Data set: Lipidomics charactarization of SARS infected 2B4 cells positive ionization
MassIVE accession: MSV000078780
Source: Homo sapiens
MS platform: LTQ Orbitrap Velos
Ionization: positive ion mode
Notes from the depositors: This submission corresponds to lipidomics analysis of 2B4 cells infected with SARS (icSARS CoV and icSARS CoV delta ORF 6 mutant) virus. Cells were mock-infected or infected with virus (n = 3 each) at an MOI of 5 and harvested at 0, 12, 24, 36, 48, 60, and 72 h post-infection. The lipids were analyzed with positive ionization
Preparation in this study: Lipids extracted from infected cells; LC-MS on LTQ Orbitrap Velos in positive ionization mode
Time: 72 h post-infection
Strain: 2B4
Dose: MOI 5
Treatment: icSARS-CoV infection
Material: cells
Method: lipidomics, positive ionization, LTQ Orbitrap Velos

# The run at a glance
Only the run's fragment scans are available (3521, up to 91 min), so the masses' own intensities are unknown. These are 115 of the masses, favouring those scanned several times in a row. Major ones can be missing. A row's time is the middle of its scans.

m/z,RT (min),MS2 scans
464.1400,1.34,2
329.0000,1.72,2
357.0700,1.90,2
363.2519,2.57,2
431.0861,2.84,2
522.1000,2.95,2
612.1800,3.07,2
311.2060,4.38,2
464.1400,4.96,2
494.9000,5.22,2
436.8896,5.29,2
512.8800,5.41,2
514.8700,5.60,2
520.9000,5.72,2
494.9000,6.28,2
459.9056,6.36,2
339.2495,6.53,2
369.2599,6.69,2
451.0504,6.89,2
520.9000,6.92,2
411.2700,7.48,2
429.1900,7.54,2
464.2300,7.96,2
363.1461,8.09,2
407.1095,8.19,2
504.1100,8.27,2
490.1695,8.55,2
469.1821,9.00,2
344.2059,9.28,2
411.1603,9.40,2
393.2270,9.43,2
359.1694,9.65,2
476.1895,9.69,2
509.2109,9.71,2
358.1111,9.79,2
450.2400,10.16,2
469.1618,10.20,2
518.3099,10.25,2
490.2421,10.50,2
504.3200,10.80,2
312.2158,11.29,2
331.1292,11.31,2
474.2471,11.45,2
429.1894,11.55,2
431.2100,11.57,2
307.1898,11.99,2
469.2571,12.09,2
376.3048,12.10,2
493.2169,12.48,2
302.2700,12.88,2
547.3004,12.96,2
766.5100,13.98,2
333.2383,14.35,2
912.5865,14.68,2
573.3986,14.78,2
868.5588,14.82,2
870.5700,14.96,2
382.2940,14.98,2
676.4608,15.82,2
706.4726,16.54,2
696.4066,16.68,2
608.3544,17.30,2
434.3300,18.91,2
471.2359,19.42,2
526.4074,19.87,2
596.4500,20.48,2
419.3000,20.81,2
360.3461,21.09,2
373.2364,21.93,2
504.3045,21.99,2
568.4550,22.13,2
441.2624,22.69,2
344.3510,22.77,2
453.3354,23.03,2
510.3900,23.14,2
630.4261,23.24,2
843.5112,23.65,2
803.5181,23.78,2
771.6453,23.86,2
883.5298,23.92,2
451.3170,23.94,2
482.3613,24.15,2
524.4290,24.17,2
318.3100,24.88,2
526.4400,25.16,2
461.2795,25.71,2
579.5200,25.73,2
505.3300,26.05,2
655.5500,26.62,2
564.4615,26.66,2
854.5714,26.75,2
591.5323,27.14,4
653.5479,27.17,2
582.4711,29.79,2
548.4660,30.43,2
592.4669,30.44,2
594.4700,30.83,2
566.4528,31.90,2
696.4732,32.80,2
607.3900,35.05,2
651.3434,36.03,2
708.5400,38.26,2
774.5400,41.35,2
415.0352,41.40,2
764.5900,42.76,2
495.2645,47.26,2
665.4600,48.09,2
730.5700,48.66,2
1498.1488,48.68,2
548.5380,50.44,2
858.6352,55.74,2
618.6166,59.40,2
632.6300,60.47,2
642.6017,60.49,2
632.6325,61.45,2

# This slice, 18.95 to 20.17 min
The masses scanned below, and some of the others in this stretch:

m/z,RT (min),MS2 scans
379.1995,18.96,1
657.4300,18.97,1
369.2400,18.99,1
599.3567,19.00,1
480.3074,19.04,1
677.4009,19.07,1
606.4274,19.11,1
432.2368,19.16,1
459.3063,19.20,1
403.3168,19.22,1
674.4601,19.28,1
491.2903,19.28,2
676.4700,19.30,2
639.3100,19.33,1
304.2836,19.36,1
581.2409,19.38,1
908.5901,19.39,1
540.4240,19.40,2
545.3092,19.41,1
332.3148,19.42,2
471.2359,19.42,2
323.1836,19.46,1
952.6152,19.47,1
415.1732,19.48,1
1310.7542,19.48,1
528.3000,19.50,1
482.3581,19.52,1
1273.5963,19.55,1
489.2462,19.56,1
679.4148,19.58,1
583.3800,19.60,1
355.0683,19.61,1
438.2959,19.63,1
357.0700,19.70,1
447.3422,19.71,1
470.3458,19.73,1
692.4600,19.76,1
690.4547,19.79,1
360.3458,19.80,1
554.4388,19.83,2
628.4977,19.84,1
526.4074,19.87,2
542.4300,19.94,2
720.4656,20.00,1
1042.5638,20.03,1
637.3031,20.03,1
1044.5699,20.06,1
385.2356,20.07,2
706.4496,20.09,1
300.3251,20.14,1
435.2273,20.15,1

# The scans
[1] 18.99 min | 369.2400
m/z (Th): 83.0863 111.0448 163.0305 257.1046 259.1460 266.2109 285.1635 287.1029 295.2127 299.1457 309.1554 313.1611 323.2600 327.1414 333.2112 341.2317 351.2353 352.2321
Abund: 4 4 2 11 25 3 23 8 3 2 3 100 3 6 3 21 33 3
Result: Ion formula probably C24H33O3+. A better scan would help confirm this. Much of the strong signal is not assigned to this ion.

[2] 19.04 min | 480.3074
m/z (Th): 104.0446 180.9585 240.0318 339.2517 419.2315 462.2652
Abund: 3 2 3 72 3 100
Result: Composition C23H47NO7P+; not identified further. A better scan would help confirm this. Much of the strong signal is not assigned to this ion.

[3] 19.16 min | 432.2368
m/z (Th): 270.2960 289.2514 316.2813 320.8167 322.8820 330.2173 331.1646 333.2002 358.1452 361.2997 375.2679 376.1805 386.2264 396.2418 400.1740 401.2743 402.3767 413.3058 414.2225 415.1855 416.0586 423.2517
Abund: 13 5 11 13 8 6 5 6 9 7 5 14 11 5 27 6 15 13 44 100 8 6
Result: Ion formula probably C24H34NO6+. A better scan would help confirm this. Much of the strong signal is not assigned to this ion.

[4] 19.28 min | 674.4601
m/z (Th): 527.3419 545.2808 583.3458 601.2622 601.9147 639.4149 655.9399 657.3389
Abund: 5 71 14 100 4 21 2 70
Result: Ion formula probably C39H64NO8+. A better scan would help confirm this. Much of the strong signal is not assigned to this ion.

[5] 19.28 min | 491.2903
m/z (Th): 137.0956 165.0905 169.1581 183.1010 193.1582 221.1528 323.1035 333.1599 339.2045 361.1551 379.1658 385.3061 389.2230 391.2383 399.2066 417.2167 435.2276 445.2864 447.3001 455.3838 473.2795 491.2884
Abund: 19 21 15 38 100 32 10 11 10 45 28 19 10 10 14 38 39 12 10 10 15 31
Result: Losses from the precursor: H2O to 473.2795, CH2O2 to 445.2864, C4H8 to 435.2276. Candidate ion formulas, none certain: C30H39N2O4+ 0.61. The first would be C30H38N2O4 as [M+H]+. If C30H39N2O4+: fragments: 473.2795 C30H37N2O3+, 447.3001 C29H39N2O2+, 445.2864 C29H37N2O2+, 435.2276 C26H31N2O4+, 417.2167 C26H29N2O3+, 391.2383 C25H31N2O2+, 389.2230 C25H29N2O2+, 379.1658 C22H23N2O4+, 361.1551 C22H21N2O3+, 339.2045 C21H27N2O2+, 333.1599 C21H21N2O2+, 323.1035 C18H15N2O4+, 221.1528 C14H21O2+, 193.1582 C13H21O+, 183.1010 C10H15O3+, 169.1581 C11H21O+, 165.0905 C10H13O2+, 137.0956 C9H13O+.

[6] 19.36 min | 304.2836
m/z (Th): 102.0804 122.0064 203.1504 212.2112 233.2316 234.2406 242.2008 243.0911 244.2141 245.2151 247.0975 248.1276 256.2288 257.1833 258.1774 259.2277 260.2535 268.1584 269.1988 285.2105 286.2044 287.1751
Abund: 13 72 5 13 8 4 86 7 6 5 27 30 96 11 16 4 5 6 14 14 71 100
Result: Ion formula probably C17H38NO3+. Much of the strong signal is not assigned to this ion.

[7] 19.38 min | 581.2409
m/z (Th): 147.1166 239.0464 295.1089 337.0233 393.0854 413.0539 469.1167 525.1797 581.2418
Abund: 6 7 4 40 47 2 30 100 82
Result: Losses from the precursor: C4H8 to 525.1797. Low-mass fragments fit 147.1166 C11H15+. Candidate ion formulas, none certain: C23H42NaO15+ 0.11.

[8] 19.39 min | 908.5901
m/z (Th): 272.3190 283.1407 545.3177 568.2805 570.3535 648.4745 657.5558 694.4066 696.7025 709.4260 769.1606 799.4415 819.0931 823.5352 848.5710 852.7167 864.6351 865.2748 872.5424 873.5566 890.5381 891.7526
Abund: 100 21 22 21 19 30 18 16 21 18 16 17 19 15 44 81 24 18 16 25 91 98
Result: Losses from the precursor: H2O + NH3 to 873.5566, C2H4O2 to 848.5710.

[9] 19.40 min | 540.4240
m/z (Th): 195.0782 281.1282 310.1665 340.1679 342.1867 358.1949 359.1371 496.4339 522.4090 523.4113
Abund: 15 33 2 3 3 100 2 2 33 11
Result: Ion formula probably C31H58NO6+. A better scan would help confirm this. Much of the strong signal is not assigned to this ion.

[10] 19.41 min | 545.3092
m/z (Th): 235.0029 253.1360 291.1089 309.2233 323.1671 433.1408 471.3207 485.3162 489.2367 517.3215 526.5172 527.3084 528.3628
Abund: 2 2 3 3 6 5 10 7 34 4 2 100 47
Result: Ion formula probably C31H45O8+. Another ion of the same compound would help confirm this. Much of the strong signal is not assigned to this ion.

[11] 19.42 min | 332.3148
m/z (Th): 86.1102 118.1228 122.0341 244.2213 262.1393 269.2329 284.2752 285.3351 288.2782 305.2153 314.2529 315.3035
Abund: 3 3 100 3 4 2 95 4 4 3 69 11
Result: Ion formula probably C19H42NO3+. A better scan would help confirm this. Much of the strong signal is not assigned to this ion.

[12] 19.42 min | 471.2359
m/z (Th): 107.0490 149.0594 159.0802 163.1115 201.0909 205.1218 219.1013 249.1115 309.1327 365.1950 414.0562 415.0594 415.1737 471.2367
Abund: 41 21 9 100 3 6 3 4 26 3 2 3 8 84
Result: Ion C27H35O7+, likely [M+H]+ of C27H34O7; structure open.
Peak assignments: 107.0490: C7H7O+ | 149.0594: C9H9O2+ | 159.0802: C11H11O+ | 163.1115: C11H15O+ | 205.1218: C13H17O2+ | 309.1327: C16H21O6+ (loss of C11H14O) | 415.1737: C23H27O7+ (loss of C4H8) | 471.2367: C27H35O7+ precursor
Ranked candidates for C27H34O7 [M+H]+: CC(C)(C)c1cc(CCC(=O)OCC2(COC(=O)CCc3ccc(O)cc3)COC2)ccc1O (in silico) 0.17 | not listed 0.83

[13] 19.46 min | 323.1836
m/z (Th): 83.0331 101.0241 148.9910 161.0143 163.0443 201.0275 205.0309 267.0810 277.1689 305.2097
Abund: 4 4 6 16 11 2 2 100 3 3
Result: Ion formula probably C18H27O5+. A better scan would help confirm this. Much of the strong signal is not assigned to this ion.

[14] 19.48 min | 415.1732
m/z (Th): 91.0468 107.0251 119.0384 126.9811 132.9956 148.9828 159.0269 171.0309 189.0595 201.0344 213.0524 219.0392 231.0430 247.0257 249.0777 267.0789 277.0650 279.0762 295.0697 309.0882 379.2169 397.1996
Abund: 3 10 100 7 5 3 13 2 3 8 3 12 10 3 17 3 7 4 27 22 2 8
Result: Ion formula probably C23H27O7+. A better scan would help confirm this. Much of the strong signal is not assigned to this ion.

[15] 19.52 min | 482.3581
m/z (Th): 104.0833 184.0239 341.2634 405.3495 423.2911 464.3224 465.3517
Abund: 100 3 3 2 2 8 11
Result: Composition C24H53NO6P+; not identified further. A better scan would help confirm this.

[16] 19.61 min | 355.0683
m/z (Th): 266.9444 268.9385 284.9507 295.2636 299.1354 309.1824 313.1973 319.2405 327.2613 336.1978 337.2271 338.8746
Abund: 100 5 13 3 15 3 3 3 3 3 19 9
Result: Reads as inorganic or metal-containing ion. A better scan would help confirm this.

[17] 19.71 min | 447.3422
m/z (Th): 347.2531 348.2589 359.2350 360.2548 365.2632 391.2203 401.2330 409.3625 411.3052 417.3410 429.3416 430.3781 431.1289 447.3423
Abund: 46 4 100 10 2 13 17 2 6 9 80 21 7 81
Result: Ion formula probably C26H48NaO4+. A better scan would help confirm this. Much of the strong signal is not assigned to this ion.

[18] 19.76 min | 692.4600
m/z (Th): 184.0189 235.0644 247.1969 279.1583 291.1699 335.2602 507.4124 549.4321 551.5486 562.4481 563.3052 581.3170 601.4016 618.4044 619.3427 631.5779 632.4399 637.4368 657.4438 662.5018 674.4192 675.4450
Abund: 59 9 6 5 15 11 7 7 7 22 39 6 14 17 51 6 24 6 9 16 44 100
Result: Ion formula probably C41H62N3O6+. A better scan would help confirm this. Much of the strong signal is not assigned to this ion.

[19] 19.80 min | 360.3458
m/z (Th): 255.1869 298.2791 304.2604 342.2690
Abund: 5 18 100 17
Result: Composition C21H46NO3+; not identified further. A better scan would help confirm this. Much of the strong signal is not assigned to this ion.

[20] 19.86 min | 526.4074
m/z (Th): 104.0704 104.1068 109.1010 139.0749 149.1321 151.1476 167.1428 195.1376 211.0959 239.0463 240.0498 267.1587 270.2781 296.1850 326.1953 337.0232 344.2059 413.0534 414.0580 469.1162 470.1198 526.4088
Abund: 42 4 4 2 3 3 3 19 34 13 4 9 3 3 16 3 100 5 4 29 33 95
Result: Low-mass fragments fit 104.0704 C4H10NO2+. Candidate ion formulas, none certain: C30H56NO6+ 0.25.

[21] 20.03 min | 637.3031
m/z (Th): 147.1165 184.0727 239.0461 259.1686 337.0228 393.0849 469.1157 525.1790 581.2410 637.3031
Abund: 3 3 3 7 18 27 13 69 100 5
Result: [M+H]+ of C33H50O8P2; best candidate, uncertain: CC(C)(C)c1ccc(OP2(=O)OCC3(CO2)COP(=O)(Oc2ccc(C(C)(C)C)cc2C(C)(C)C)OC3)c(C(C)(C)C)c1. A better scan would help confirm this.
Peak assignments: 259.1686: C17H23O2+ | 337.0228: C11H15O8P2+ | 393.0849: C15H23O8P2+ | 469.1157: C21H27O8P2+ (loss of C12H24) | 525.1790: C25H35O8P2+ (loss of C8H16) | 581.2410: C29H43O8P2+ (loss of C4H8) | 637.3031: C33H51O8P2+ precursor
Ranked candidates for C33H50O8P2 [M+H]+: CC(C)(C)c1ccc(OP2(=O)OCC3(CO2)COP(=O)(Oc2ccc(C(C)(C)C)cc2C(C)(C)C)OC3)c(C(C)(C)C)c1 0.60 | not listed 0.40

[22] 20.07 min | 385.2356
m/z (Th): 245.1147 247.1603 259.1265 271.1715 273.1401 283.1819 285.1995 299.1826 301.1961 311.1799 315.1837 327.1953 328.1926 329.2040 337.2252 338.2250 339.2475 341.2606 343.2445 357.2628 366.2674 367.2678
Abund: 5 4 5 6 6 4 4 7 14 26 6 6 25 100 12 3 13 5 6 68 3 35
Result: Ion formula probably C24H33O4+. A better scan would help confirm this. Much of the strong signal is not assigned to this ion.

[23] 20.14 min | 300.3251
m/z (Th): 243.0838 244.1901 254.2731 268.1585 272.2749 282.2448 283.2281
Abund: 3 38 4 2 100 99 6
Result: Composition C19H42NO+; not identified further. A better scan would help confirm this. Much of the strong signal is not assigned to this ion.

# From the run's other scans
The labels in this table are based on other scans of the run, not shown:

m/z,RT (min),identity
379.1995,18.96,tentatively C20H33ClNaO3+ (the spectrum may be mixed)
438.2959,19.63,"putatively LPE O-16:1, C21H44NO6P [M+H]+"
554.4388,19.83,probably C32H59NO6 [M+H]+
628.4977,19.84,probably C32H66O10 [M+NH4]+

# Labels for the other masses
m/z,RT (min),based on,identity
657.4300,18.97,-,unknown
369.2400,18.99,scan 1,tentatively C24H33O3+ (the spectrum may be mixed)
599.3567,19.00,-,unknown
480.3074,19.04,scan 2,probably C23H47NO7P+ (the spectrum may be mixed)
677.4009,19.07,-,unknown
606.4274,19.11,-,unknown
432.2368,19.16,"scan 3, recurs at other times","tentatively C24H34NO6+ (the spectrum may be mixed) (perhaps background, or a peak's tail)"
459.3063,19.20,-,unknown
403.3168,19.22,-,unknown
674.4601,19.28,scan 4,tentatively C39H64NO8+ (the spectrum may be mixed)
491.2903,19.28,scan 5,unknown
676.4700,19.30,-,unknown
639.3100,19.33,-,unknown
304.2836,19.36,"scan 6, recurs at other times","tentatively C17H38NO3+ (the spectrum may be mixed) (perhaps background, or a peak's tail)"
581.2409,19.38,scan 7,unknown
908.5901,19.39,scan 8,unknown
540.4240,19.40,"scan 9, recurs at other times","tentatively C31H58NO6+ (the spectrum may be mixed) (perhaps background, or a peak's tail)"
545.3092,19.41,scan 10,tentatively C31H45O8+ (the spectrum may be mixed)
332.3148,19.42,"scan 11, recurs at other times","tentatively C19H42NO3+ (the spectrum may be mixed) (perhaps background, or a peak's tail)"
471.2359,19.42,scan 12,probably C27H34O7 [M+H]+
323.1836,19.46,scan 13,tentatively C18H27O5+ (the spectrum may be mixed)
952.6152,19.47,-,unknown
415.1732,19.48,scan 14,tentatively C23H27O7+ (the spectrum may be mixed)
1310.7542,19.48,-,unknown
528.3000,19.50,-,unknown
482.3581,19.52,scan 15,probably C24H53NO6P+
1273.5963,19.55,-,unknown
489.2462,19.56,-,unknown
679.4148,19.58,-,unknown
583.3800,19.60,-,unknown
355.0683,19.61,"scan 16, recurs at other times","probably an inorganic or metal-containing ion (perhaps background, or a peak's tail)"
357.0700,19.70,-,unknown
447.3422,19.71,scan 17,tentatively C26H48NaO4+ (the spectrum may be mixed)
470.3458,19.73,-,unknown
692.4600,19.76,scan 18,tentatively C41H62N3O6+ (the spectrum may be mixed)
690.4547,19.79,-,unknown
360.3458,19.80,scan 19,probably C21H46NO3+ (the spectrum may be mixed)
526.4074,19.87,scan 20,unknown
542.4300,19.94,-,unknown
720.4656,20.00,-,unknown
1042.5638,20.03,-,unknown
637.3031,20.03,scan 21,"tentatively CC(C)(C)c1ccc(OP2(=O)OCC3(CO2)COP(=O)(Oc2ccc(C(C)(C)C)cc2C(C)(C)C)OC3)c(C(C)(C)C)c1, C33H50O8P2 [M+H]+, usually a lab contaminant"
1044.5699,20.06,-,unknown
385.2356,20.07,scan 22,tentatively C24H33O4+ (the spectrum may be mixed)
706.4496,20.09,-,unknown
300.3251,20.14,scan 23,probably C19H42NO+ (the spectrum may be mixed)
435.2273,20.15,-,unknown